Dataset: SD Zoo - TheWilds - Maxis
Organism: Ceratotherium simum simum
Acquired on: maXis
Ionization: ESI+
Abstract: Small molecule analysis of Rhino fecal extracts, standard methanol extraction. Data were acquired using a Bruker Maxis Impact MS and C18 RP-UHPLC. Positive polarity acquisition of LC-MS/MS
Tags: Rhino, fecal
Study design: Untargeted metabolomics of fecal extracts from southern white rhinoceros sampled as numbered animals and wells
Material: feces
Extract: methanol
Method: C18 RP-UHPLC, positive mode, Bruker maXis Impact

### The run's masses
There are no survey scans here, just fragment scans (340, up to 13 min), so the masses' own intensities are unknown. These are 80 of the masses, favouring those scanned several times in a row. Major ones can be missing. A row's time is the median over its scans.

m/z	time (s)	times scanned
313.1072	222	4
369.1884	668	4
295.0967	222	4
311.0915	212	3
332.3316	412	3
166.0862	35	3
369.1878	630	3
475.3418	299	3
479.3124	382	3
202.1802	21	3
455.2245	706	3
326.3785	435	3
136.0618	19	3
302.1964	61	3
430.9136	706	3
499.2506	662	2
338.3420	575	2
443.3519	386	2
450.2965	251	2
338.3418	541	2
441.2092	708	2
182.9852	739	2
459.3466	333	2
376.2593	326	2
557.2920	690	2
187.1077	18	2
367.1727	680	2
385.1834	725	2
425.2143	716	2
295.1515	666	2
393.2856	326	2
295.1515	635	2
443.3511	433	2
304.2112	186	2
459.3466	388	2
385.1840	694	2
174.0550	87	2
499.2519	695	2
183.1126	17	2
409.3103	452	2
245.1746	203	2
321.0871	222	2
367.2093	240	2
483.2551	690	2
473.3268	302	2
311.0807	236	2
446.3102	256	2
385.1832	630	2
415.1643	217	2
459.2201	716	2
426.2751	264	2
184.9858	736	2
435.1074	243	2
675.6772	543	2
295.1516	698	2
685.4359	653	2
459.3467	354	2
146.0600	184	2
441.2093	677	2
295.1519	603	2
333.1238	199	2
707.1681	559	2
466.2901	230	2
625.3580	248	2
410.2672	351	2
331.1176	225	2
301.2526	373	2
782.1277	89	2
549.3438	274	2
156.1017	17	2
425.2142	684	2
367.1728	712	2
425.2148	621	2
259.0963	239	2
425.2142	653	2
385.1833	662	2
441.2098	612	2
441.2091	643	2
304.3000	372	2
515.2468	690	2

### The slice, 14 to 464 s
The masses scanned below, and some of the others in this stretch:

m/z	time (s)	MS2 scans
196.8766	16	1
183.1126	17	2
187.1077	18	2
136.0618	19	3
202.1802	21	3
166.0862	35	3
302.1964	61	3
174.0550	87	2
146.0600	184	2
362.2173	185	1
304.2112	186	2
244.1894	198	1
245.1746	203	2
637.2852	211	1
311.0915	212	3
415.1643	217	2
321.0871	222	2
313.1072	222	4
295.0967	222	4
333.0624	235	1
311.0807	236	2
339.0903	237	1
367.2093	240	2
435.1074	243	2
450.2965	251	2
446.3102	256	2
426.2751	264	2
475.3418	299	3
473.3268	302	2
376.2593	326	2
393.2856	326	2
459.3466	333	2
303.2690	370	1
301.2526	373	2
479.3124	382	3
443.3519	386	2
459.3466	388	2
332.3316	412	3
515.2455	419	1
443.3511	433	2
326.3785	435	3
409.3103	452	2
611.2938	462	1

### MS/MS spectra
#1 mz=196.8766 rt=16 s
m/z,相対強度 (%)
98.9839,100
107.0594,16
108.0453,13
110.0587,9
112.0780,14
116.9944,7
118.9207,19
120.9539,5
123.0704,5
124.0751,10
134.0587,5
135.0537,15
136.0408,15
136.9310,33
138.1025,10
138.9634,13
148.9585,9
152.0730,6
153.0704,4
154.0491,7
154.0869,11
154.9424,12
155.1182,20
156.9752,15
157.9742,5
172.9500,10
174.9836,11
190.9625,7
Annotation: No confident match or formula.

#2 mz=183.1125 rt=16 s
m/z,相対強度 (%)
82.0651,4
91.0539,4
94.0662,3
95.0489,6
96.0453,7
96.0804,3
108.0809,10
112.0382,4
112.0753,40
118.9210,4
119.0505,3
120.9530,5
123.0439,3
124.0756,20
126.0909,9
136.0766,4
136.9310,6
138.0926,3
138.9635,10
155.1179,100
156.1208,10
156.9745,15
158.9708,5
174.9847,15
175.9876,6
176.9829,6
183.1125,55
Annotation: Composition C9H15N2O2+; not identified further. This scan alone may not settle the call.
Peaks: 183.1125: precursor | 155.1179: C8H15N2O+ | 136.0766: C8H10NO+ | 126.0909: C7H12NO+ | 124.0756: C7H10NO+ | 112.0753: C6H10NO+ | 108.0809: C7H10N+ | 96.0453: C5H6NO+ | 95.0489: C6H7O+ | 82.0651: C5H8N+

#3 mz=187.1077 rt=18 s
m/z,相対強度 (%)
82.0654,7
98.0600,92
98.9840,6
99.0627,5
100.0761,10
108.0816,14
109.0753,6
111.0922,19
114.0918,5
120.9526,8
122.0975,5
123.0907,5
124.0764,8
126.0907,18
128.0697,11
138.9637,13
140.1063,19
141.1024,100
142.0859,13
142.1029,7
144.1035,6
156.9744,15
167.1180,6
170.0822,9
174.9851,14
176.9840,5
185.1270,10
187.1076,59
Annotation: Composition C8H15N2O3+; not identified further.
Peaks: 187.1076: precursor | 170.0822: C8H12NO3+ | 142.0859: C7H12NO2+ | 141.1024: C7H13N2O+ | 128.0697: C6H10NO2+ | 126.0907: C7H12NO+ | 124.0764: C7H10NO+ | 114.0918: C6H12NO+ | 111.0922: C6H11N2+ | 109.0753: C6H9N2+ | 108.0816: C7H10N+ | 100.0761: C5H10NO+ | 98.0600: C5H8NO+ | 82.0654: C5H8N+

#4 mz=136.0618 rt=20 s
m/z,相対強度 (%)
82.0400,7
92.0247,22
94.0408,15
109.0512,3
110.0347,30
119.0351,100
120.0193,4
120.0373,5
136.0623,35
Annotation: C5H5N5, seen as [M+H]+. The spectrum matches Adenine, Nc1ncnc2[nH]cnc12 (MSI level 2).
Peaks: 136.0623: precursor | 119.0351: C5H3N4+ | 109.0512: C4H5N4+ | 94.0408: C4H4N3+ | 92.0247: C4H2N3+ | 82.0400: C3H4N3+

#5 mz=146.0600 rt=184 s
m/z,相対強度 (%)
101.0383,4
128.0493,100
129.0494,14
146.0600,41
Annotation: Composition C9H8NO+; not identified further.
Peaks: 146.0600: precursor | 128.0493: C9H6N+

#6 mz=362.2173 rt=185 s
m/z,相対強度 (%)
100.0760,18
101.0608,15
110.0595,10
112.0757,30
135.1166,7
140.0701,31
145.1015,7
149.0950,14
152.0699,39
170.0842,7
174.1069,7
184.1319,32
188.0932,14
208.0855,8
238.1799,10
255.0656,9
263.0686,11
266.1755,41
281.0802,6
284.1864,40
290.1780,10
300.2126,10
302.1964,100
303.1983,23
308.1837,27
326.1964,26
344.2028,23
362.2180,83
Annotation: Ion C17H32NO7+, likely [M+H]+ of C17H31NO7; structure open.
Peaks: 362.2180: precursor | 326.1964: C17H28NO5+ | 302.1964: C15H28NO5+ | 284.1864: C15H26NO4+ | 266.1755: C15H24NO3+ | 238.1799: C14H24NO2+ | 152.0699: C8H10NO2+ | 145.1015: C11H13+ | 140.0701: C7H10NO2+ | 135.1166: C10H15+ | 112.0757: C6H10NO+ | 110.0595: C6H8NO+ | 100.0760: C5H10NO+

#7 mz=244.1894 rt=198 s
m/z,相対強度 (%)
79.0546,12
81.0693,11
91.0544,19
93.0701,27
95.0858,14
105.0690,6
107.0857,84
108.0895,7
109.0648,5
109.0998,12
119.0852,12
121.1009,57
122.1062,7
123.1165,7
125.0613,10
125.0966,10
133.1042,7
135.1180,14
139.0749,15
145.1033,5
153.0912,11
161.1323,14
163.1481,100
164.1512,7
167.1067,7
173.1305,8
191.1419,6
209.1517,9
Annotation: Ion C13H26NO3+, likely [M+NH4]+ of C13H22O3; structure open.
Peaks: 167.1067: C10H15O2+ | 163.1481: C12H19+ | 161.1323: C12H17+ | 125.0966: C8H13O+ | 123.1165: C9H15+ | 121.1009: C9H13+ | 119.0852: C9H11+ | 109.0648: C7H9O+ | 107.0857: C8H11+ | 105.0690: C8H9+ | 95.0858: C7H11+ | 93.0701: C7H9+ | 91.0544: C7H7+ | 81.0693: C6H9+ | 79.0546: C6H7+

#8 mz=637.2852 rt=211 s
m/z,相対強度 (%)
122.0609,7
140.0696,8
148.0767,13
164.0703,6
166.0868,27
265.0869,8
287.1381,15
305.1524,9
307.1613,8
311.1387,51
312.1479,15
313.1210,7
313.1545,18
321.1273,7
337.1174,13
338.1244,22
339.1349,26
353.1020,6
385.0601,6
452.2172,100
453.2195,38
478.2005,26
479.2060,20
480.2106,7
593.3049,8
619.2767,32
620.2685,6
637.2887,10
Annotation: Ion C33H41N4O9+, likely [M+H]+ of C33H40N4O9; structure open.
Ranked candidates for C33H40N4O9 [M+H]+: CC1=C(CCC(=O)O)C(=Cc2[nH]c(CC3NC(=O)C(C(O)CO)=C3C)c(C)c2CCC(=O)O)N=C1C=C1NC(=O)C(C)=C1CCO (in silico) (6%) | Cc1c(C=O)[nH]c(Cc2[nH]c3c(c2C)C(=O)C(C(=O)O)C3c2[nH]c(CC3NC(=O)C(CO)C3C)c(C)c2CCC(=O)O)c1CCO (in silico) (4%) | other (90%)
Peaks: 637.2887: precursor | 619.2767: C33H39N4O8+ | 479.2060: C28H31O7+ | 478.2005: C31H28NO4+ | 452.2172: C25H30N3O5+ | 353.1020: C20H17O6+ | 339.1349: C19H19N2O4+ | 338.1244: C16H20NO7+ | 337.1174: C19H17N2O4+ | 321.1273: C24H17O+ | 313.1545: C18H21N2O3+ | 312.1479: C18H20N2O3+• | 311.1387: C18H19N2O3+ | 307.1613: C11H23N4O6+ | 287.1381: C16H19N2O3+ | 265.0869: C17H13O3+ | 166.0868: C9H12NO2+ | 164.0703: C9H10NO2+ | 148.0767: C9H10NO+ | 122.0609: C7H8NO+

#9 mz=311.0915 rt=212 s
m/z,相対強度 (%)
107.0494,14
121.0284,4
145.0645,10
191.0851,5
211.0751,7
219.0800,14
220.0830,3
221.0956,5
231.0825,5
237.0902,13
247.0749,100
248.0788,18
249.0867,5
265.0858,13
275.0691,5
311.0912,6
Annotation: Ion C18H15O5+, likely [M+H]+ of C18H14O5; structure open.
Peaks: 311.0912: precursor | 275.0691: C18H11O3+ | 265.0858: C17H13O3+ | 247.0749: C17H11O2+ | 237.0902: C16H13O2+ | 221.0956: C16H13O+ | 219.0800: C16H11O+ | 211.0751: C14H11O2+ | 191.0851: C15H11+ | 145.0645: C10H9O+ | 121.0284: C7H5O2+ | 107.0494: C7H7O+

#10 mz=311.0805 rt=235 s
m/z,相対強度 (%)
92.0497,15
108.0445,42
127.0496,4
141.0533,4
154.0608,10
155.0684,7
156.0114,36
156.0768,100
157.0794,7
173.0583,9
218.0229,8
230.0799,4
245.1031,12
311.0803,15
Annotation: Likely Sulfadimethoxine, COc1cc(NS(=O)(=O)c2ccc(N)cc2)nc(OC)n1 (C12H14N4O4S, [M+H]+).
Ranked candidates for C12H14N4O4S [M+H]+: Sulfadimethoxine, COc1cc(NS(=O)(=O)c2ccc(N)cc2)nc(OC)n1 (79%) | sulphamoprine, COc1cc(OC)nc(NS(=O)(=O)c2ccc(N)cc2)n1 (9%) | Sulfadoxine, COc1ncnc(NS(=O)(=O)c2ccc(N)cc2)c1OC (5%) | other (7%)
Peaks: 311.0803: precursor | 245.1031: C12H13N4O2+ | 218.0229: C6H8N3O4S+ | 156.0768: C6H10N3O2+ | 156.0114: C6H6NO2S+ | 154.0608: C6H8N3O2+ | 127.0496: C5H7N2O2+ | 108.0445: C6H6NO+ | 92.0497: C6H6N+

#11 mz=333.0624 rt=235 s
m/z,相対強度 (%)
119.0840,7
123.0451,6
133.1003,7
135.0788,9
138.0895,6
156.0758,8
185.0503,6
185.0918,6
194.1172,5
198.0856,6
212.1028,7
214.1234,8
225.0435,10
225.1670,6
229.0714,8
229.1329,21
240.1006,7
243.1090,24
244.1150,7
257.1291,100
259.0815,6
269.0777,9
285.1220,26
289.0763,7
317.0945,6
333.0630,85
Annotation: Appears at about the same time as scan 10, and together they fit one molecule, C12H14N4O4S, as [M+H]+ there and [M+Na]+ here. The ion is then C12H14N4NaO4S+.

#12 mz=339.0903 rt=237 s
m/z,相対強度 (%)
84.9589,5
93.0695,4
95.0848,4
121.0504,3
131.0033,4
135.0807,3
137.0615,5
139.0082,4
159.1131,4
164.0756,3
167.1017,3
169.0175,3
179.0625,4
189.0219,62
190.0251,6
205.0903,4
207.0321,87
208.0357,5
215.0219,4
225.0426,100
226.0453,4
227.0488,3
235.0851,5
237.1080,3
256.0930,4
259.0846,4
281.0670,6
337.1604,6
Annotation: Likely siloxane background ion.

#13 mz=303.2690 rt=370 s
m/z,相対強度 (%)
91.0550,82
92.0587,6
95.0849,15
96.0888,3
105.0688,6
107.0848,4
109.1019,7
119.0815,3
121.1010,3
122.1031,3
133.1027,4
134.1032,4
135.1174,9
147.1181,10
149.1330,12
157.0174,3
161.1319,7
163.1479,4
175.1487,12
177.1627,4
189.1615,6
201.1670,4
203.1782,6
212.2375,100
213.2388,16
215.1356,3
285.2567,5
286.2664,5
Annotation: Small ions: 161.1319 C12H17+, 149.1330 C11H17+, 135.1174 C10H15+, 109.1019 C8H13+, 95.0849 C7H11+, 91.0550 C7H7+. Commonly read as 91.0550 (benzyl or tropylium), though other structures fit.

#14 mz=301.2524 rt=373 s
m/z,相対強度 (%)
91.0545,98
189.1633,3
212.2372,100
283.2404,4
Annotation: Composition C21H33O+; not identified further. This scan alone may not settle the call. Some main peaks are unassigned, so the spectrum may be mixed.

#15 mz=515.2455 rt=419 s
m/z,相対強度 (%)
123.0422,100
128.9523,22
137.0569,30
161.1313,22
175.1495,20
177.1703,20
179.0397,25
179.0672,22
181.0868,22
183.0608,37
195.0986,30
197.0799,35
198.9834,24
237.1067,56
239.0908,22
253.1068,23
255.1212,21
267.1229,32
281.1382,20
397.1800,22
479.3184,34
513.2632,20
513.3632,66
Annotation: Tentative composition C21H35N6O9+. This spectrum alone may not be enough to confirm it.
Peaks: 281.1382: C15H21O5+ | 253.1068: C13H17O5+ | 239.0908: C12H15O5+ | 198.9834: C2H3N2O9+ | 195.0986: C7H11N6O+ | 183.0608: C4H11N2O6+ | 181.0868: C10H13O3+ | 177.1703: C7H21N4O+

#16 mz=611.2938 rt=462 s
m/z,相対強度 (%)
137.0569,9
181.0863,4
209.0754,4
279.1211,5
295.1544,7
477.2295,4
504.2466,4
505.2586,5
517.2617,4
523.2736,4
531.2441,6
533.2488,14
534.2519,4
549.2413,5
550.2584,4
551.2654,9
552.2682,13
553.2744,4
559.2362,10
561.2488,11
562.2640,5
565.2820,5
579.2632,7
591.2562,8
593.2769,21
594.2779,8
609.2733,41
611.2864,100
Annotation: Precursor loses C6H6 to 533.2488.

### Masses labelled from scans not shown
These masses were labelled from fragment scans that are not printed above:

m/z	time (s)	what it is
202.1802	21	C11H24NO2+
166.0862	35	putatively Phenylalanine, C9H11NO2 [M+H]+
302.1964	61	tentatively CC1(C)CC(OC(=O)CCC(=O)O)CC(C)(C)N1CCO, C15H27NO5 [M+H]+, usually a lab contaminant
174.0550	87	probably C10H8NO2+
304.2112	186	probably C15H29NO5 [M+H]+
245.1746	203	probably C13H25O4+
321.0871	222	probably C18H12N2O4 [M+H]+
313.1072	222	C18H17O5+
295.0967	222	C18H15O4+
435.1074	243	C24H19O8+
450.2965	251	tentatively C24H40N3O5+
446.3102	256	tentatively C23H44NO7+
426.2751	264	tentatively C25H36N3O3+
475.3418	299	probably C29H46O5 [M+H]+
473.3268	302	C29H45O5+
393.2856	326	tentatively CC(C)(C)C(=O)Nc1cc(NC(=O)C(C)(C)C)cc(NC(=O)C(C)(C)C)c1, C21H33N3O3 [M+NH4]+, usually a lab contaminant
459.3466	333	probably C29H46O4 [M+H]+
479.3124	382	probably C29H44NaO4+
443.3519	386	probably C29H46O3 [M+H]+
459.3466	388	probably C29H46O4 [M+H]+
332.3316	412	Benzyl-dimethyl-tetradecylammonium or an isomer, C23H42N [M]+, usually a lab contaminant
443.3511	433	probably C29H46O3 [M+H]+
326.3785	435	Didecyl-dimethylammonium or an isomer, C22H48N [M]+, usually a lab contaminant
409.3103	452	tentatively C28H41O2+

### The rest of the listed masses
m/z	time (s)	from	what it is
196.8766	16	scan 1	no label
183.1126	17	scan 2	probably C9H15N2O2+
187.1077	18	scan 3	C8H15N2O3+
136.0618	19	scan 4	putatively Adenine, C5H5N5 [M+H]+
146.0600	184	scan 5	C9H8NO+
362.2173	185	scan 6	probably C17H31NO7 [M+H]+
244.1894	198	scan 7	probably C13H22O3 [M+NH4]+
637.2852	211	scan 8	probably C33H40N4O9 [M+H]+
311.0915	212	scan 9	probably C18H14O5 [M+H]+
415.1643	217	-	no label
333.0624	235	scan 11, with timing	probably [M+Na]+ of the molecule that gives 311.0807 (likely Sulfadimethoxine), often an added standard
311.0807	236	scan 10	likely Sulfadimethoxine, C12H14N4O4S [M+H]+, often an added standard
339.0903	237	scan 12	probably a siloxane background ion
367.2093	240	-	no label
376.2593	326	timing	probably [M+H]+ of the molecule that gives 393.2856 (C21H33N3O3), usually a lab contaminant
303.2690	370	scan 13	no label
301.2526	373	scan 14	probably C21H33O+ (the spectrum may be mixed)
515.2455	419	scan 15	tentatively C21H35N6O9+
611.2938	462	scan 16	no label

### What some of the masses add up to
- At 236 s, 2 masses probably come from one molecule, likely Sulfadimethoxine (C12H14N4O4S), often an added standard: 311.0807 [M+H]+ and 333.0624 [M+Na]+.
- At 326 s, 2 masses probably come from one molecule, tentatively CC(C)(C)C(=O)Nc1cc(NC(=O)C(C)(C)C)cc(NC(=O)C(C)(C)C)c1 (C21H33N3O3), usually a lab contaminant: 393.2856 [M+NH4]+ and 376.2593 [M+H]+.